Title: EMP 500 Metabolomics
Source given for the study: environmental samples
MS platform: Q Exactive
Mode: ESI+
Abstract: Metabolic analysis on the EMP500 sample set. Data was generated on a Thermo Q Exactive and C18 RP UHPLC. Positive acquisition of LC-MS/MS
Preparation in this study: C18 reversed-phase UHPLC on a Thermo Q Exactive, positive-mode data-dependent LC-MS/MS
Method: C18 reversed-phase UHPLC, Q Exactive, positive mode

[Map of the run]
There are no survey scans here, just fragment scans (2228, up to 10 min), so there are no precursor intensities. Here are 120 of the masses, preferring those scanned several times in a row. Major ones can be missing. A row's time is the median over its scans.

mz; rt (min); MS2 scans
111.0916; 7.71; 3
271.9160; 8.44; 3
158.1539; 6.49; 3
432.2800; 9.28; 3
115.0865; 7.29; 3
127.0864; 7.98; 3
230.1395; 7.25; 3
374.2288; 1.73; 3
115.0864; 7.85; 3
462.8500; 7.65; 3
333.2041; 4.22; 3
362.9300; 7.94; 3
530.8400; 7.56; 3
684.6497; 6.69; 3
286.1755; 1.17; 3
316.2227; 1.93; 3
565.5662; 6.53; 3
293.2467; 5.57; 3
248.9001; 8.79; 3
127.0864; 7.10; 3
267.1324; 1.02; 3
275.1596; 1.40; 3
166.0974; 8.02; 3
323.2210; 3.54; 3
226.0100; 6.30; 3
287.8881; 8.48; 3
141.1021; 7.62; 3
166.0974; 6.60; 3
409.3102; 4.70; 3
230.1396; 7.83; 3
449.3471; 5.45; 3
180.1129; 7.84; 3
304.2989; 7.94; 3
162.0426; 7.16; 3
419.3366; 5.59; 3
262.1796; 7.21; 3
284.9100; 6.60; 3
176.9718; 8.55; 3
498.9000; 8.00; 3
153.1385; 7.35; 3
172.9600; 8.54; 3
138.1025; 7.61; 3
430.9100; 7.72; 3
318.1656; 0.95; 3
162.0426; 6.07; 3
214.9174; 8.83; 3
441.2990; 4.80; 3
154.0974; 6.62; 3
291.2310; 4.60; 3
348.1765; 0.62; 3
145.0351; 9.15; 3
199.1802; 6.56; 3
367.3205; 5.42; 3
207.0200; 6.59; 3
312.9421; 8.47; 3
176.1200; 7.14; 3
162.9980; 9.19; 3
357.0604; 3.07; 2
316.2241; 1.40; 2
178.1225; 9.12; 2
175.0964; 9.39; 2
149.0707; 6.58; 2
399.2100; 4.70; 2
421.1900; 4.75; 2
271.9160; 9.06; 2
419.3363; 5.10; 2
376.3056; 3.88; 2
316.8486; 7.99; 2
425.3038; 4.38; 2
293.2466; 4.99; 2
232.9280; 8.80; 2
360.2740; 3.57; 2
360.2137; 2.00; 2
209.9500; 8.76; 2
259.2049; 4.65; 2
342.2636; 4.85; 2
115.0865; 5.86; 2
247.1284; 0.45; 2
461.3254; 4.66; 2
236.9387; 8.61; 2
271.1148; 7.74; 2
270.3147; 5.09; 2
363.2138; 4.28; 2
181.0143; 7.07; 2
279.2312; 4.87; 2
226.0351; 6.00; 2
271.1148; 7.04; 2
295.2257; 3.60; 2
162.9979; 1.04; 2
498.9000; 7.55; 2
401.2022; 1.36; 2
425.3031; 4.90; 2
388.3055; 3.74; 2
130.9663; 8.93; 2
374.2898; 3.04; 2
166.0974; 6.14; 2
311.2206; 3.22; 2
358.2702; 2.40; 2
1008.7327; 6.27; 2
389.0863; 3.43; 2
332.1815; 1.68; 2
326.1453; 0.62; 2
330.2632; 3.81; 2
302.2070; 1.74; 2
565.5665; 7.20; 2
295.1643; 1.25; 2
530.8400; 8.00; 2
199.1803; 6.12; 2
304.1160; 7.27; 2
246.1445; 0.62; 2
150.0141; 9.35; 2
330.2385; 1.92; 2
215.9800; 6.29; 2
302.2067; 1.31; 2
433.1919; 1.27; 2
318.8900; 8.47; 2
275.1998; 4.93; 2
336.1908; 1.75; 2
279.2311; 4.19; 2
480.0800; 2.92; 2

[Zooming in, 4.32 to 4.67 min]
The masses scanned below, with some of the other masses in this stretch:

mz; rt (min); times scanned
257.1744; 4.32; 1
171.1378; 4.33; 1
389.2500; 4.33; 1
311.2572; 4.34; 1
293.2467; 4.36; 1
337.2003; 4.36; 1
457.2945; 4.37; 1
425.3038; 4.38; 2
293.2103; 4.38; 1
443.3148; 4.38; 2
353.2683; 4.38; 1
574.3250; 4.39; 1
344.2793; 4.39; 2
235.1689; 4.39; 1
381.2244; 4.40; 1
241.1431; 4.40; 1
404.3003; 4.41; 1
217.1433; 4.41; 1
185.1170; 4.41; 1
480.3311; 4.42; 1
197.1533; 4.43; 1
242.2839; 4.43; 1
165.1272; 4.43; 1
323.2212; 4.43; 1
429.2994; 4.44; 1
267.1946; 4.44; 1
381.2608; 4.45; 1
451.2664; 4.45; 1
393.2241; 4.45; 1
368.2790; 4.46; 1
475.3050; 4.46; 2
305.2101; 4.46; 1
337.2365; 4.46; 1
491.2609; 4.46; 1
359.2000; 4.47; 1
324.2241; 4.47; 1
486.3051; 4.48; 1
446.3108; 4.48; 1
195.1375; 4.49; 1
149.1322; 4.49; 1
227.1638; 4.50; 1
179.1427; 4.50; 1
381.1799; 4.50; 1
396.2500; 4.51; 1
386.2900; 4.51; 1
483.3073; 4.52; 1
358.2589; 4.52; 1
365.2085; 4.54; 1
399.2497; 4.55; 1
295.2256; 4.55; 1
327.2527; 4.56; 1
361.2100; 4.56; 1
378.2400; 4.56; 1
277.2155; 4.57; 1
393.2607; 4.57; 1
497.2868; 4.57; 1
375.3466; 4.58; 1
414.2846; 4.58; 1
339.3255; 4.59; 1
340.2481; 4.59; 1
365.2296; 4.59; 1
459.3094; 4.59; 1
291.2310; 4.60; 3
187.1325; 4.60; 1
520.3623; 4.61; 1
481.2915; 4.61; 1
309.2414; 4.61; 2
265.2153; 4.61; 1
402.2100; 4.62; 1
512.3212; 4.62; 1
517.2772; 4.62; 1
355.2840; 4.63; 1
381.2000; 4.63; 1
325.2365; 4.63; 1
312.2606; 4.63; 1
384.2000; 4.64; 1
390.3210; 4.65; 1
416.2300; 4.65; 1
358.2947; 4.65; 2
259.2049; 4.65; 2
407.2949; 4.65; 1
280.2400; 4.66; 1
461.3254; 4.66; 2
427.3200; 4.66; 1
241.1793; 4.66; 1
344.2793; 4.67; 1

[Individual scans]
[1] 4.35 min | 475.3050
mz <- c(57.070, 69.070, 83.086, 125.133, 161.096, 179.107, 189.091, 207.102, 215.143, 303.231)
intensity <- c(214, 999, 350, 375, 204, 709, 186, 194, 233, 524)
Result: Ion formula C28H43O6+; adduct and structure open. (p = 0.94).
Peaks:
- 303.231 C20H31O2+ (C8H12O4 lost)
- 215.143 C15H19O+
- 207.102 C12H15O3+
- 189.091 C12H13O2+
- 179.107 C11H15O2+
- 161.096 C11H13O+
- 125.133 C9H17+
- 83.086 C6H11+
- 69.070 C5H9+
- 57.070 C4H9+

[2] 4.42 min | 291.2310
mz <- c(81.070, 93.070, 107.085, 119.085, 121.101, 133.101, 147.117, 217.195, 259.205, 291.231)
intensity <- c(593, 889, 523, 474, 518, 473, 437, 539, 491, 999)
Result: Ion formula C19H31O2+; adduct and structure open. (p = 1.00).
Peaks:
- 291.231 C19H31O2+ (precursor)
- 259.205 C18H27O+ (CH4O lost)
- 217.195 C16H25+ (C3H6O2 lost)
- 147.117 C11H15+ (C8H16O2 lost)
- 133.101 C10H13+ (C9H18O2 lost)
- 121.101 C9H13+ (C10H18O2 lost)
- 119.085 C9H11+ (C10H20O2 lost)
- 107.085 C8H11+ (C11H20O2 lost)
- 93.070 C7H9+ (C12H22O2 lost)
- 81.070 C6H9+

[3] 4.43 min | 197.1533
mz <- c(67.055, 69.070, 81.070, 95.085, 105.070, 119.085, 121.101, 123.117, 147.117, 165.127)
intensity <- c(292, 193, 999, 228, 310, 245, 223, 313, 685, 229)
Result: Ion formula C12H21O2+; adduct and structure open. (p = 1.00).
Peaks:
- 165.127 C11H17O+ (CH4O lost)
- 147.117 C11H15+
- 123.117 C9H15+ (C3H6O2 lost)
- 121.101 C9H13+ (C3H8O2 lost)
- 119.085 C9H11+
- 105.070 C8H9+
- 95.085 C7H11+ (C5H10O2 lost)
- 81.070 C6H9+ (C6H12O2 lost)
- 69.070 C5H9+ (C7H12O2 lost)
- 67.055 C5H7+ (C7H14O2 lost)

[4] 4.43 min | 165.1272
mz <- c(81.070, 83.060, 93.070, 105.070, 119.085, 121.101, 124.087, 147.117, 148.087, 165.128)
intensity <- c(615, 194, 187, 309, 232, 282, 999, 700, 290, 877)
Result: Ion formula C11H17O+; adduct and structure open. (p = 1.00).
Peaks:
- 165.128 C11H17O+ (precursor)
- 147.117 C11H15+ (H2O lost)
- 121.101 C9H13+ (C2H4O lost)
- 119.085 C9H11+ (C2H6O lost)
- 105.070 C8H9+ (C3H8O lost)
- 93.070 C7H9+ (C4H8O lost)
- 81.070 C6H9+ (C5H8O lost)

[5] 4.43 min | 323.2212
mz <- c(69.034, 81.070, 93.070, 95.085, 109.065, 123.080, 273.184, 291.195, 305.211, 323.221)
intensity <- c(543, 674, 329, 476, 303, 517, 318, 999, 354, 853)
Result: Ion formula C19H31O4+; adduct and structure open. (p = 1.00).
Peaks:
- 323.221 C19H31O4+ (precursor)
- 305.211 C19H29O3+ (H2O lost)
- 291.195 C18H27O3+ (CH4O lost)
- 273.184 C18H25O2+
- 123.080 C8H11O+
- 109.065 C7H9O+
- 95.085 C7H11+
- 93.070 C7H9+
- 81.070 C6H9+
- 69.034 C4H5O+

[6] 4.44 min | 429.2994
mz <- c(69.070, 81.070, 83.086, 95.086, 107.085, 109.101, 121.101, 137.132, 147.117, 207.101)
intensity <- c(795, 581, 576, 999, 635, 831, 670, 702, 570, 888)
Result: Tentative composition C27H41O4+. (p = 0.84).
Peaks:
- 207.101 C12H15O3+
- 147.117 C11H15+
- 137.132 C10H17+
- 121.101 C9H13+
- 109.101 C8H13+
- 107.085 C8H11+
- 95.086 C7H11+
- 83.086 C6H11+
- 81.070 C6H9+
- 69.070 C5H9+

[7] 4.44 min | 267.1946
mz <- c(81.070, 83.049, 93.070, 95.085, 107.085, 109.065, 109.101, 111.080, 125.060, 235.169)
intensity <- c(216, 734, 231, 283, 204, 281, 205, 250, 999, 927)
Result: Ion formula C16H27O3+; adduct and structure open. (p = 1.00).
Peaks:
- 235.169 C15H23O2+ (CH4O lost)
- 125.060 C7H9O2+ (C9H18O lost)
- 111.080 C7H11O+ (C9H16O2 lost)
- 109.101 C8H13+ (C8H14O3 lost)
- 109.065 C7H9O+ (C9H18O2 lost)
- 107.085 C8H11+ (C8H16O3 lost)
- 95.085 C7H11+ (C9H16O3 lost)
- 93.070 C7H9+ (C9H18O3 lost)
- 83.049 C5H7O+ (C11H20O2 lost)
- 81.070 C6H9+ (C10H18O3 lost)

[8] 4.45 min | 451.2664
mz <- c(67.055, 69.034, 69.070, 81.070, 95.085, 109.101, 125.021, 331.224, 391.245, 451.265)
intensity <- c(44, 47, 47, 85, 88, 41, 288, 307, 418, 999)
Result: Likely formula C23H40O7 ([M+Na]+, ion C23H40NaO7+). (p = 0.97).
Peaks:
- 451.265 C23H40NaO7+ (precursor)
- 391.245 C21H36NaO5+ (C2H4O2 lost)
- 331.224 C19H32NaO3+ (C4H8O4 lost)
- 125.021 C4H6NaO3+
- 109.101 C8H13+
- 95.085 C7H11+
- 81.070 C6H9+
- 69.070 C5H9+
- 69.034 C4H5O+
- 67.055 C5H7+

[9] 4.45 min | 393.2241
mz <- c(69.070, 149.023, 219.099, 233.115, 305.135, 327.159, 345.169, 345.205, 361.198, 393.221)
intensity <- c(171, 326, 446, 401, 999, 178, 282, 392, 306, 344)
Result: Tentative composition C20H34NaO6+. (p = 0.59).
Peaks:
- 393.221 C20H34NaO6+ (precursor)
- 361.198 C19H30NaO5+ (CH4O lost)
- 345.205 C19H30NaO4+ (CH4O2 lost)
- 305.135 C15H22NaO5+ (C5H12O lost)
- 233.115 C12H18NaO3+ (C8H16O3 lost)
- 219.099 C11H16NaO3+ (C9H18O3 lost)
- 149.023 C8H5O3+
- 69.070 C5H9+

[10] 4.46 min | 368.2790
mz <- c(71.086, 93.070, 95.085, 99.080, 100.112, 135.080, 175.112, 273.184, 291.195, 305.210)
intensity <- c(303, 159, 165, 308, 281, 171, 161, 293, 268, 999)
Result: Tentative composition C21H38NO4+. (p = 0.63).
Peaks:
- 305.210 C19H29O3+
- 291.195 C18H27O3+
- 273.184 C18H25O2+
- 175.112 C12H15O+
- 135.080 C9H11O+
- 99.080 C6H11O+
- 95.085 C7H11+
- 93.070 C7H9+
- 71.086 C5H11+

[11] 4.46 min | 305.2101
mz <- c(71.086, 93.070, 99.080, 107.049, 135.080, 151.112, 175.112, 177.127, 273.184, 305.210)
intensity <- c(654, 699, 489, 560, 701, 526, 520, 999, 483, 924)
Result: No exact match. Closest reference: FA 18:3;O2 ([M+H-H2O]+ 293.2111), shifted by +12.0000 (+C). (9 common, 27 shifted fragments) Ion formula C19H29O3+. The link is tentative.
Peaks:
- 305.210 C19H29O3+ (precursor)
- 177.127 C12H17O+ (C7H12O2 lost)
- 175.112 C12H15O+ (C7H14O2 lost)
- 135.080 C9H11O+ (C10H18O2 lost)
- 107.049 C7H7O+ (C12H22O2 lost)
- 99.080 C6H11O+
- 93.070 C7H9+
- 71.086 C5H11+

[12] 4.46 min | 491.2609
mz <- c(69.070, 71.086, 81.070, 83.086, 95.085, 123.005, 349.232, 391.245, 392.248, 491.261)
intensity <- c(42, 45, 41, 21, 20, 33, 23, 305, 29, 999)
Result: Tentative composition C25H40NaO8+. (p = 0.63).
Peaks:
- 491.261 C25H40NaO8+ (precursor)
- 391.245 C21H36NaO5+ (C4H4O3 lost)
- 123.005 C4H4NaO3+
- 95.085 C7H11+
- 83.086 C6H11+
- 81.070 C6H9+
- 71.086 C5H11+
- 69.070 C5H9+

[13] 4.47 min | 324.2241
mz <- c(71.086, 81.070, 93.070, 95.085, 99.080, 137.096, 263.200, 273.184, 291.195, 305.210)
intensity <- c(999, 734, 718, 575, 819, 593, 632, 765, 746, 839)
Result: Tentative composition C19H31O4+. What was isolated is the M+1 isotope of that ion. (p = 0.77)

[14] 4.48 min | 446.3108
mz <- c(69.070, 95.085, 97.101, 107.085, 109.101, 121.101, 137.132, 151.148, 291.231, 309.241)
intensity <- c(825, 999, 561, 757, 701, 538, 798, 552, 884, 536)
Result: Elutes with scan 8, and the two masses fit one molecule, C23H40O7, as [M+Na]+ there and [M+NH4]+ here. Going by this scan only: Candidate ion formulas, none certain: C23H44NO7+ 0.58. Assuming C23H44NO7+: fragments: 309.241 C19H33O3+, 151.148 C11H19+, 137.132 C10H17+, 121.101 C9H13+, 109.101 C8H13+, 107.085 C8H11+, 97.101 C7H13+, 95.085 C7H11+, 69.070 C5H9+. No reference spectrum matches.

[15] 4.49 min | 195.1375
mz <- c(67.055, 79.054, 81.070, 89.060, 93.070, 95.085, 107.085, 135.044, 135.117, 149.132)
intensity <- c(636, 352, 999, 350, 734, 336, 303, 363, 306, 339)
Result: Ion formula C12H19O2+; adduct and structure open. (p = 1.00).
Peaks:
- 149.132 C11H17+ (CH2O2 lost)
- 135.117 C10H15+ (C2H4O2 lost)
- 107.085 C8H11+ (C4H8O2 lost)
- 95.085 C7H11+ (C5H8O2 lost)
- 93.070 C7H9+ (C5H10O2 lost)
- 81.070 C6H9+ (C6H10O2 lost)
- 79.054 C6H7+ (C6H12O2 lost)
- 67.055 C5H7+ (C7H12O2 lost)

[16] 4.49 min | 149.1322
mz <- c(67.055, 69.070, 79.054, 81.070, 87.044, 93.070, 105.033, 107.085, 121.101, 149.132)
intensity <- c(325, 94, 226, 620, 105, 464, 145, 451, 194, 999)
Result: Ion formula C11H17+; adduct and structure open. (p = 1.00).
Peaks:
- 149.132 C11H17+ (precursor)
- 121.101 C9H13+ (C2H4 lost)
- 107.085 C8H11+ (C3H6 lost)
- 93.070 C7H9+ (C4H8 lost)
- 81.070 C6H9+ (C5H8 lost)
- 79.054 C6H7+ (C5H10 lost)
- 69.070 C5H9+ (C6H8 lost)
- 67.055 C5H7+ (C6H10 lost)

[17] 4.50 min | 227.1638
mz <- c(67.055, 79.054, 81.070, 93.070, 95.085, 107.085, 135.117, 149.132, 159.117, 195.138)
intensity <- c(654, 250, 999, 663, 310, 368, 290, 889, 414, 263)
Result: Likely formula C13H22O3 ([M+H]+, ion C13H23O3+). (p = 0.78). Class: Fatty Acyls.
Peaks:
- 195.138 C12H19O2+ (CH4O lost)
- 159.117 C12H15+
- 149.132 C11H17+ (C2H6O3 lost)
- 135.117 C10H15+ (C3H8O3 lost)
- 107.085 C8H11+ (C5H12O3 lost)
- 95.085 C7H11+ (C6H12O3 lost)
- 93.070 C7H9+ (C6H14O3 lost)
- 81.070 C6H9+ (C7H14O3 lost)
- 79.054 C6H7+ (C7H16O3 lost)
- 67.055 C5H7+ (C8H16O3 lost)

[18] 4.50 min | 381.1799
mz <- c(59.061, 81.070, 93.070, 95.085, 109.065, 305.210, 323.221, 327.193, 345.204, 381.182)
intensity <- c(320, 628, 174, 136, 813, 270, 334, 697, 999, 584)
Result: Likely formula C19H31ClO4 ([M+Na]+, ion C19H31ClNaO4+). (p = 0.95).
Peaks:
- 381.182 C19H31ClNaO4+ (precursor)
- 345.204 C19H30NaO4+ (HCl lost)
- 323.221 C19H31O4+ (ClNa lost)
- 109.065 C7H9O+
- 95.085 C7H11+
- 93.070 C7H9+
- 81.070 C6H9+

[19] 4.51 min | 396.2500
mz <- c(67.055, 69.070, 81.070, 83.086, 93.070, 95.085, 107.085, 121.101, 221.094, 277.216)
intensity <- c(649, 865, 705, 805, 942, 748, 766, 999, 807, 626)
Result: Low-mass fragments fit 121.101 C9H13+, 107.085 C8H11+, 95.085 C7H11+, 93.070 C7H9+, 83.086 C6H11+, 81.070 C6H9+, 69.070 C5H9+, 67.055 C5H7+. Candidate ion formulas, none certain: C18H39NO6P+ 0.36. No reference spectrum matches.

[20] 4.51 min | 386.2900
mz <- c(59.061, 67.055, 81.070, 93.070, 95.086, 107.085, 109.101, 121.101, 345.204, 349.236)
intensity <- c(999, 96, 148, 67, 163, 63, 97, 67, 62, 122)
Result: Ion formula C21H40NO5+; adduct and structure open. A better scan would help confirm this. Some main peaks are unassigned, so the spectrum may be mixed.

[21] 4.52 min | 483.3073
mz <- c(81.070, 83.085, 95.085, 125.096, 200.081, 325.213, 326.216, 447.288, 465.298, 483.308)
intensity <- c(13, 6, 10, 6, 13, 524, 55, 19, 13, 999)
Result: Tentative composition C28H44NaO5+. (p = 0.54).
Peaks:
- 483.308 C28H44NaO5+ (precursor)
- 325.213 C20H30NaO2+ (C8H14O3 lost)

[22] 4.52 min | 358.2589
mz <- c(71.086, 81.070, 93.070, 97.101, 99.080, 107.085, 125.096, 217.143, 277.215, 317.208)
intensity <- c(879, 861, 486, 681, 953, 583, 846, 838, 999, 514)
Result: Likely formula C19H32O5 ([M+NH4]+, ion C19H36NO5+). (p = 0.78).
Peaks:
- 277.215 C18H29O2+
- 217.143 C11H21O4+ (C8H15NO lost)
- 125.096 C8H13O+
- 107.085 C8H11+
- 99.080 C6H11O+
- 97.101 C7H13+
- 93.070 C7H9+
- 81.070 C6H9+
- 71.086 C5H11+

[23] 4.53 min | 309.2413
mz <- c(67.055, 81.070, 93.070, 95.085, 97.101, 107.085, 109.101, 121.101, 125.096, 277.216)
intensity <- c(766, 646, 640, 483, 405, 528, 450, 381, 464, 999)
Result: Ion formula C19H33O3+; adduct and structure open. (p = 1.00). Class: Fatty Acyls.
Peaks:
- 277.216 C18H29O2+ (CH4O lost)
- 125.096 C8H13O+ (C11H20O2 lost)
- 121.101 C9H13+ (C10H20O3 lost)
- 109.101 C8H13+
- 107.085 C8H11+
- 97.101 C7H13+
- 95.085 C7H11+
- 93.070 C7H9+
- 81.070 C6H9+
- 67.055 C5H7+

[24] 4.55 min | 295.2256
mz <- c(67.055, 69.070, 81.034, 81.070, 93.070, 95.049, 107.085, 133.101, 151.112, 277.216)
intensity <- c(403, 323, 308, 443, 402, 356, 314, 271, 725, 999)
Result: A weak lead: FA 18:3;O, C18H30O3, [M+H]+. (p = 0.56).
Peaks:
- 277.216 C18H29O2+ (H2O lost)
- 151.112 C10H15O+ (C8H16O2 lost)
- 133.101 C10H13+ (C8H18O3 lost)
- 107.085 C8H11+ (C10H20O3 lost)
- 95.049 C6H7O+
- 93.070 C7H9+
- 81.070 C6H9+
- 81.034 C5H5O+
- 69.070 C5H9+
- 67.055 C5H7+

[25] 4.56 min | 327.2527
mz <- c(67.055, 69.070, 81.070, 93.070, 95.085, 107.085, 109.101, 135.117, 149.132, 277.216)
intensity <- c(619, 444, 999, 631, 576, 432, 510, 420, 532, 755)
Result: Likely formula C19H34O4 ([M+H]+, ion C19H35O4+). (p = 0.91). Class: Fatty Acyls.
Peaks:
- 277.216 C18H29O2+
- 149.132 C11H17+ (C8H18O4 lost)
- 135.117 C10H15+ (C9H20O4 lost)
- 109.101 C8H13+
- 107.085 C8H11+
- 95.085 C7H11+
- 93.070 C7H9+
- 81.070 C6H9+
- 69.070 C5H9+
- 67.055 C5H7+
Ranked candidates for C19H34O4 [M+H]+:
- CCCCCC(=O)CCCC(=O)CCCCCCCC(=O)OC (in silico) (12%)
- not listed (88%)

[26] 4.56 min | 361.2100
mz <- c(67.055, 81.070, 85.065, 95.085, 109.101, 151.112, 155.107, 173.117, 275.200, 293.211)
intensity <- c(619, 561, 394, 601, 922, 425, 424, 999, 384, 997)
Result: Low-mass fragments fit 173.117 C9H17O3+, 151.112 C10H15O+, 109.101 C8H13+, 95.085 C7H11+, 85.065 C5H9O+, 81.070 C6H9+, 67.055 C5H7+. Candidate ion formulas, none certain: C20H29N2O4+ 0.15. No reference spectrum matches.

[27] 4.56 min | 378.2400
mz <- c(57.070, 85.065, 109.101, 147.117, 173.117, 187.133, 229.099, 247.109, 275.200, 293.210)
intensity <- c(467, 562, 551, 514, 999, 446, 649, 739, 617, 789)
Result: Candidate ion formulas, none certain: C18H37NO5P+ 0.67. Top candidate: [M+H]+ of C18H36NO5P. Assuming C18H37NO5P+: fragment formulas: 275.200 C18H27O2+, 247.109 C11H20O4P+, 147.117 C11H15+, 109.101 C8H13+, 85.065 C5H9O+, 57.070 C4H9+. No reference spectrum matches.

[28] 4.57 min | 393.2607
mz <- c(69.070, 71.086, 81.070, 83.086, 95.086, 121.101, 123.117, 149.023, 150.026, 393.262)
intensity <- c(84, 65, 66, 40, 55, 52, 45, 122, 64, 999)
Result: Likely formula C21H38O5 ([M+Na]+, ion C21H38NaO5+). (p = 0.85).
Peaks:
- 393.262 C21H38NaO5+ (precursor)
- 123.117 C9H15+
- 121.101 C9H13+
- 95.086 C7H11+
- 83.086 C6H11+
- 81.070 C6H9+
- 71.086 C5H11+
- 69.070 C5H9+

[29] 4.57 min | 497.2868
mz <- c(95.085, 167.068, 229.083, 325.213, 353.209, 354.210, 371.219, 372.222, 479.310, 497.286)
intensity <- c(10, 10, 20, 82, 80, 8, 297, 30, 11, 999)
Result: Likely formula C28H42O6 ([M+Na]+, ion C28H42NaO6+). (p = 0.85). Class: Prenol lipids.
Peaks:
- 497.286 C28H42NaO6+ (precursor)
- 371.219 C21H32NaO4+ (C7H10O2 lost)
- 353.209 C21H30NaO3+ (C7H12O3 lost)
- 325.213 C20H30NaO2+ (C8H12O4 lost)
- 229.083 C12H14NaO3+

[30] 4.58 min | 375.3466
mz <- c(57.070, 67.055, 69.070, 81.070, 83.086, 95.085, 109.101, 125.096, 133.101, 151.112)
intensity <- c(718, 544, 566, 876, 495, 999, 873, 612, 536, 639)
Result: Likely formula C22H46O4 ([M+H]+, ion C22H47O4+). (p = 0.88). Class: Fatty Acyls.
Peaks:
- 151.112 C10H15O+
- 133.101 C10H13+
- 125.096 C8H13O+
- 109.101 C8H13+
- 95.085 C7H11+
- 83.086 C6H11+
- 81.070 C6H9+
- 69.070 C5H9+
- 67.055 C5H7+
- 57.070 C4H9+

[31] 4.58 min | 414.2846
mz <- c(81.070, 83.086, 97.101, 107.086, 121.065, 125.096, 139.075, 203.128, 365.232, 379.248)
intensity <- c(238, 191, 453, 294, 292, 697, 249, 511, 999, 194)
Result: Tentative composition C22H40NO6+. (p = 0.57).
Peaks:
- 379.248 C22H35O5+ (H2O + NH3 lost)
- 365.232 C21H33O5+
- 203.128 C10H19O4+
- 139.075 C8H11O2+
- 125.096 C8H13O+
- 121.065 C8H9O+
- 107.086 C8H11+
- 97.101 C7H13+
- 83.086 C6H11+
- 81.070 C6H9+

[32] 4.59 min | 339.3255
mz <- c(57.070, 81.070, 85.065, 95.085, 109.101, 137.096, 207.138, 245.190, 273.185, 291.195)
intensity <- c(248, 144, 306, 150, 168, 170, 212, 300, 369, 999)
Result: Likely formula C22H42O2 ([M+H]+, ion C22H43O2+). Some main peaks are unassigned, so the spectrum may be mixed.

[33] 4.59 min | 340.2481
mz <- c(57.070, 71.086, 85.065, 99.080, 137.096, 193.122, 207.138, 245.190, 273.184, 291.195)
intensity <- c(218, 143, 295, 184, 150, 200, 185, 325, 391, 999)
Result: Ion formula C19H34NO4+; adduct and structure open. (p = 1.00). Class: Fatty Acyls.
Peaks:
- 291.195 C18H27O3+
- 273.184 C18H25O2+
- 245.190 C17H25O+
- 207.138 C13H19O2+ (C6H15NO2 lost)
- 193.122 C12H17O2+ (C7H17NO2 lost)
- 137.096 C9H13O+
- 99.080 C6H11O+
- 85.065 C5H9O+
- 71.086 C5H11+
- 57.070 C4H9+

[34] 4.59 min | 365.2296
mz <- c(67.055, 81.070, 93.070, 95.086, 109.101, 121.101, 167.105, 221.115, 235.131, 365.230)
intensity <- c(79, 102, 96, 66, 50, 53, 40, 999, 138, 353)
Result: Tentative composition C19H34NaO5+. This ion alone may not settle the call. (p = 0.78).
Peaks:
- 365.230 C19H34NaO5+ (precursor)
- 235.131 C12H20NaO3+ (C7H14O2 lost)
- 221.115 C11H18NaO3+ (C8H16O2 lost)
- 121.101 C9H13+
- 109.101 C8H13+
- 95.086 C7H11+
- 93.070 C7H9+
- 81.070 C6H9+
- 67.055 C5H7+

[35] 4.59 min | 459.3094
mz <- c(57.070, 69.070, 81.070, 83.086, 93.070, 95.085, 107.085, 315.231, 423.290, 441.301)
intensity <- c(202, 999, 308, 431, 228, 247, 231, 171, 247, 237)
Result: Ion formula C28H43O5+; adduct and structure open. (p = 1.00). Class: Steroids and steroid derivatives.
Peaks:
- 441.301 C28H41O4+ (H2O lost)
- 423.290 C28H39O3+ (2 H2O lost)
- 315.231 C21H31O2+ (C7H12O3 lost)
- 107.085 C8H11+
- 95.085 C7H11+
- 93.070 C7H9+
- 83.086 C6H11+
- 81.070 C6H9+
- 69.070 C5H9+
- 57.070 C4H9+

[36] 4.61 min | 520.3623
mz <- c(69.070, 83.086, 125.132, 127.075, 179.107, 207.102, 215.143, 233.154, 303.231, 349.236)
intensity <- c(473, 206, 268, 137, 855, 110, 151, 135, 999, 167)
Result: Likely formula C30H46O6 ([M+NH4]+, ion C30H50NO6+). (p = 0.82).
Peaks:
- 349.236 C21H33O4+ (C9H17NO2 lost)
- 303.231 C20H31O2+
- 233.154 C15H21O2+
- 215.143 C15H19O+
- 207.102 C12H15O3+
- 179.107 C11H15O2+
- 127.075 C7H11O2+
- 125.132 C9H17+
- 83.086 C6H11+
- 69.070 C5H9+

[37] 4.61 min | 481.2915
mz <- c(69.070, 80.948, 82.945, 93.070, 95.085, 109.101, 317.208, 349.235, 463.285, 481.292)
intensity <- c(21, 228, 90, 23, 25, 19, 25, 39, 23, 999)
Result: Ion formula C28H42NaO5+; adduct and structure open. This ion alone may not settle the call.

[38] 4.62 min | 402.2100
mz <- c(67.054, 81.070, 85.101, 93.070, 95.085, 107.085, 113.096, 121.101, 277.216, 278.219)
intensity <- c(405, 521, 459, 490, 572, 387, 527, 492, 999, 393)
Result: Low-mass fragments fit 121.101 C9H13+, 107.085 C8H11+, 95.085 C7H11+, 93.070 C7H9+, 85.101 C6H13+, 81.070 C6H9+, 67.054 C5H7+. Candidate ion formulas, none certain: C19H32NO8+ 0.23; C23H32NO3S+ 0.16. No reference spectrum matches.

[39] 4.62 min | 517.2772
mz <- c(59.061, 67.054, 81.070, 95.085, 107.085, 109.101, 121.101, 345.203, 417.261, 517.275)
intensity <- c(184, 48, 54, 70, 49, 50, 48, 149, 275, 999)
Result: Tentative composition C27H42NaO8+. This ion alone may not settle the call. (p = 0.88).
Peaks:
- 517.275 C27H42NaO8+ (precursor)
- 417.261 C23H38NaO5+ (C4H4O3 lost)
- 345.203 C19H30NaO4+ (C8H12O4 lost)
- 121.101 C9H13+
- 109.101 C8H13+
- 107.085 C8H11+
- 95.085 C7H11+
- 81.070 C6H9+
- 67.054 C5H7+

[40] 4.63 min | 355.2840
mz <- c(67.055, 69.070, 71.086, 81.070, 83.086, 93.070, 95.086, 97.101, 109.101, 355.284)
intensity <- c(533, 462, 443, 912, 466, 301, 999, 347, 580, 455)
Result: Likely formula C21H38O4 ([M+H]+, ion C21H39O4+). (p = 0.93).
Peaks:
- 355.284 C21H39O4+ (precursor)
- 109.101 C8H13+
- 97.101 C7H13+
- 95.086 C7H11+
- 93.070 C7H9+
- 83.086 C6H11+
- 81.070 C6H9+
- 71.086 C5H11+
- 69.070 C5H9+
- 67.055 C5H7+

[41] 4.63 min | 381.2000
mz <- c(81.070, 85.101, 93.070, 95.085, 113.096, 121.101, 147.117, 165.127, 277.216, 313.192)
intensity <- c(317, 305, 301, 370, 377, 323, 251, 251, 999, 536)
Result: Low-mass fragments fit 147.117 C11H15+, 121.101 C9H13+, 95.085 C7H11+, 93.070 C7H9+, 85.101 C6H13+, 81.070 C6H9+. Candidate ion formulas, none certain: C19H29N2O6+ 0.14. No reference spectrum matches.

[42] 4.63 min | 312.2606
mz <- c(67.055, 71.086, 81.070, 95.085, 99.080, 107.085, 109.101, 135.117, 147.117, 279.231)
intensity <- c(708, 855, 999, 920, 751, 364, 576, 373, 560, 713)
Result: Low-mass fragments fit 109.101 C8H13+, 107.085 C8H11+, 95.085 C7H11+, 81.070 C6H9+, 71.086 C5H11+, 67.055 C5H7+. No formula scored well. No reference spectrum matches.

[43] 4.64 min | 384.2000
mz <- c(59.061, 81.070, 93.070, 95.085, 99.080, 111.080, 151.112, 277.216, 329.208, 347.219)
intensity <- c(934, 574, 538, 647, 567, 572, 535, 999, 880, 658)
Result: Low-mass fragments fit 151.112 C10H15O+, 99.080 C6H11O+, 95.085 C7H11+, 93.070 C7H9+, 81.070 C6H9+, 59.061 C2H7N2+. No formula scored well. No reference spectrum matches.

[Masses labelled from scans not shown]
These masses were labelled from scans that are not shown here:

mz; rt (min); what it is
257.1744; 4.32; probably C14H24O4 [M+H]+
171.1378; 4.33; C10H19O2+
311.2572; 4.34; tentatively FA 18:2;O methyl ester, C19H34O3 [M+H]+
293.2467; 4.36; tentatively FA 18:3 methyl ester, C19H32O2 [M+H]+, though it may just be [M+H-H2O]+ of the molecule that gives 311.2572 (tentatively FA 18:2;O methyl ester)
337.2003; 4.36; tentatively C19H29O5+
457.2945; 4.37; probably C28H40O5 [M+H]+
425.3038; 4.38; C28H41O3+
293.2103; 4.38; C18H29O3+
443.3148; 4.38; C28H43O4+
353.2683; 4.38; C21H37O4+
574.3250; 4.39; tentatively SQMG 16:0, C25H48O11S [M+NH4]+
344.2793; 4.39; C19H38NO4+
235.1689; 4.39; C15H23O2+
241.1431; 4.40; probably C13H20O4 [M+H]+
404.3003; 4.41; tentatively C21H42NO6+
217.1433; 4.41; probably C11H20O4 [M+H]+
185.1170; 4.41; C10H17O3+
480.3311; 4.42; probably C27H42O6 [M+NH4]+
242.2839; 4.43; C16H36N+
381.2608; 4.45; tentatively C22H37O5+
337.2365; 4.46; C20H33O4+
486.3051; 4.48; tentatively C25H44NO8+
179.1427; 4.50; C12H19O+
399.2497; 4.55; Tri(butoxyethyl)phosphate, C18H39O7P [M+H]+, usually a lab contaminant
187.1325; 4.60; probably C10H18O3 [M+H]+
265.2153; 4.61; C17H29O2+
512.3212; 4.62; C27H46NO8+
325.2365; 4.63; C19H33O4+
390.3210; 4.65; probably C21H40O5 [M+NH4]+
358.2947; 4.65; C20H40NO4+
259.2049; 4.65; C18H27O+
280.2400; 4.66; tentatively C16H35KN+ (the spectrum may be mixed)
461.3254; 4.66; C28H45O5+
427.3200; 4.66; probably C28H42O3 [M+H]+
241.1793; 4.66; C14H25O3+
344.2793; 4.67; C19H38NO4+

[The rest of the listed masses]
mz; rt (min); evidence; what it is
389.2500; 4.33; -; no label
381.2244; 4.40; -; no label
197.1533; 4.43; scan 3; C12H21O2+
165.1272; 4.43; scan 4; C11H17O+
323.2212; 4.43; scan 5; C19H31O4+
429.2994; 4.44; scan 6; tentatively C27H41O4+
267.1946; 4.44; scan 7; C16H27O3+
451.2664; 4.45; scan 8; probably C23H40O7 [M+Na]+
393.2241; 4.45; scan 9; tentatively C20H34NaO6+
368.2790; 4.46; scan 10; tentatively C21H38NO4+
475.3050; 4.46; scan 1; C28H43O6+
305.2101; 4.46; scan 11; C19H29O3+
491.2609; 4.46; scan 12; tentatively C25H40NaO8+
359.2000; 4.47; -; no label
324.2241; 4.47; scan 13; perhaps an isotope peak of C19H31O4+
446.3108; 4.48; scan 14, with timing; probably [M+NH4]+ of the molecule that gives 451.2664 (C23H40O7)
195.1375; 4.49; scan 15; C12H19O2+
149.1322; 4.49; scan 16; C11H17+
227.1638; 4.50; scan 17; probably C13H22O3 [M+H]+
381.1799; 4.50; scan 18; probably C19H31ClO4 [M+Na]+
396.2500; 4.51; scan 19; no label
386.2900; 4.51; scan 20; probably C21H40NO5+ (the spectrum may be mixed)
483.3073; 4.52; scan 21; tentatively C28H44NaO5+
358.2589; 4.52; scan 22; probably C19H32O5 [M+NH4]+
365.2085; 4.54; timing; probably [M+K]+ of the molecule that gives 327.2527 (C19H34O4)
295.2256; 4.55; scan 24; tentatively FA 18:3;O, C18H30O3 [M+H]+
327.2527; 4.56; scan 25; probably C19H34O4 [M+H]+
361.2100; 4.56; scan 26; no label
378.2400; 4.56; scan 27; no label
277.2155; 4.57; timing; probably [M+H-H2O]+ of the molecule that gives 295.2256 (tentatively FA 18:3;O)
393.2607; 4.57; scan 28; probably C21H38O5 [M+Na]+
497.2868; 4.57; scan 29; probably C28H42O6 [M+Na]+
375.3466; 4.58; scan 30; probably C22H46O4 [M+H]+
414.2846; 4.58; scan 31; tentatively C22H40NO6+
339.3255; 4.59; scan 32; probably C22H42O2 [M+H]+ (the spectrum may be mixed)
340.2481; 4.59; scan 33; C19H34NO4+
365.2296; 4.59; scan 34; tentatively C19H34NaO5+
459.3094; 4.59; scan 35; C28H43O5+
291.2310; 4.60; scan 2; C19H31O2+
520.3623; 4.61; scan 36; probably C30H46O6 [M+NH4]+
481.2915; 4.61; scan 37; probably C28H42NaO5+
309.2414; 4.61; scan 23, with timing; probably [M+H-H2O]+ of the molecule that gives 327.2527 (C19H34O4)
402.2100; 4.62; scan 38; no label
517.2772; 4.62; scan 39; tentatively C27H42NaO8+
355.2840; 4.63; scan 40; probably C21H38O4 [M+H]+
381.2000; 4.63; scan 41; no label
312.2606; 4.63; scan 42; no label
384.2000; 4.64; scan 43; no label
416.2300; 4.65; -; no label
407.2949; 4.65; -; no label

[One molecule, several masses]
- At 4.45 min, 2 masses probably come from one molecule, C23H40O7: 451.2664 [M+Na]+ and 446.3108 [M+NH4]+.
- At 4.55 min, 2 masses probably come from one molecule, tentatively FA 18:3;O (C18H30O3): 295.2256 [M+H]+ and 277.2155 [M+H-H2O]+.
- At 4.56 min, 3 masses probably come from one molecule, C19H34O4: 327.2527 [M+H]+, 365.2085 [M+K]+ and 309.2414 [M+H-H2O]+.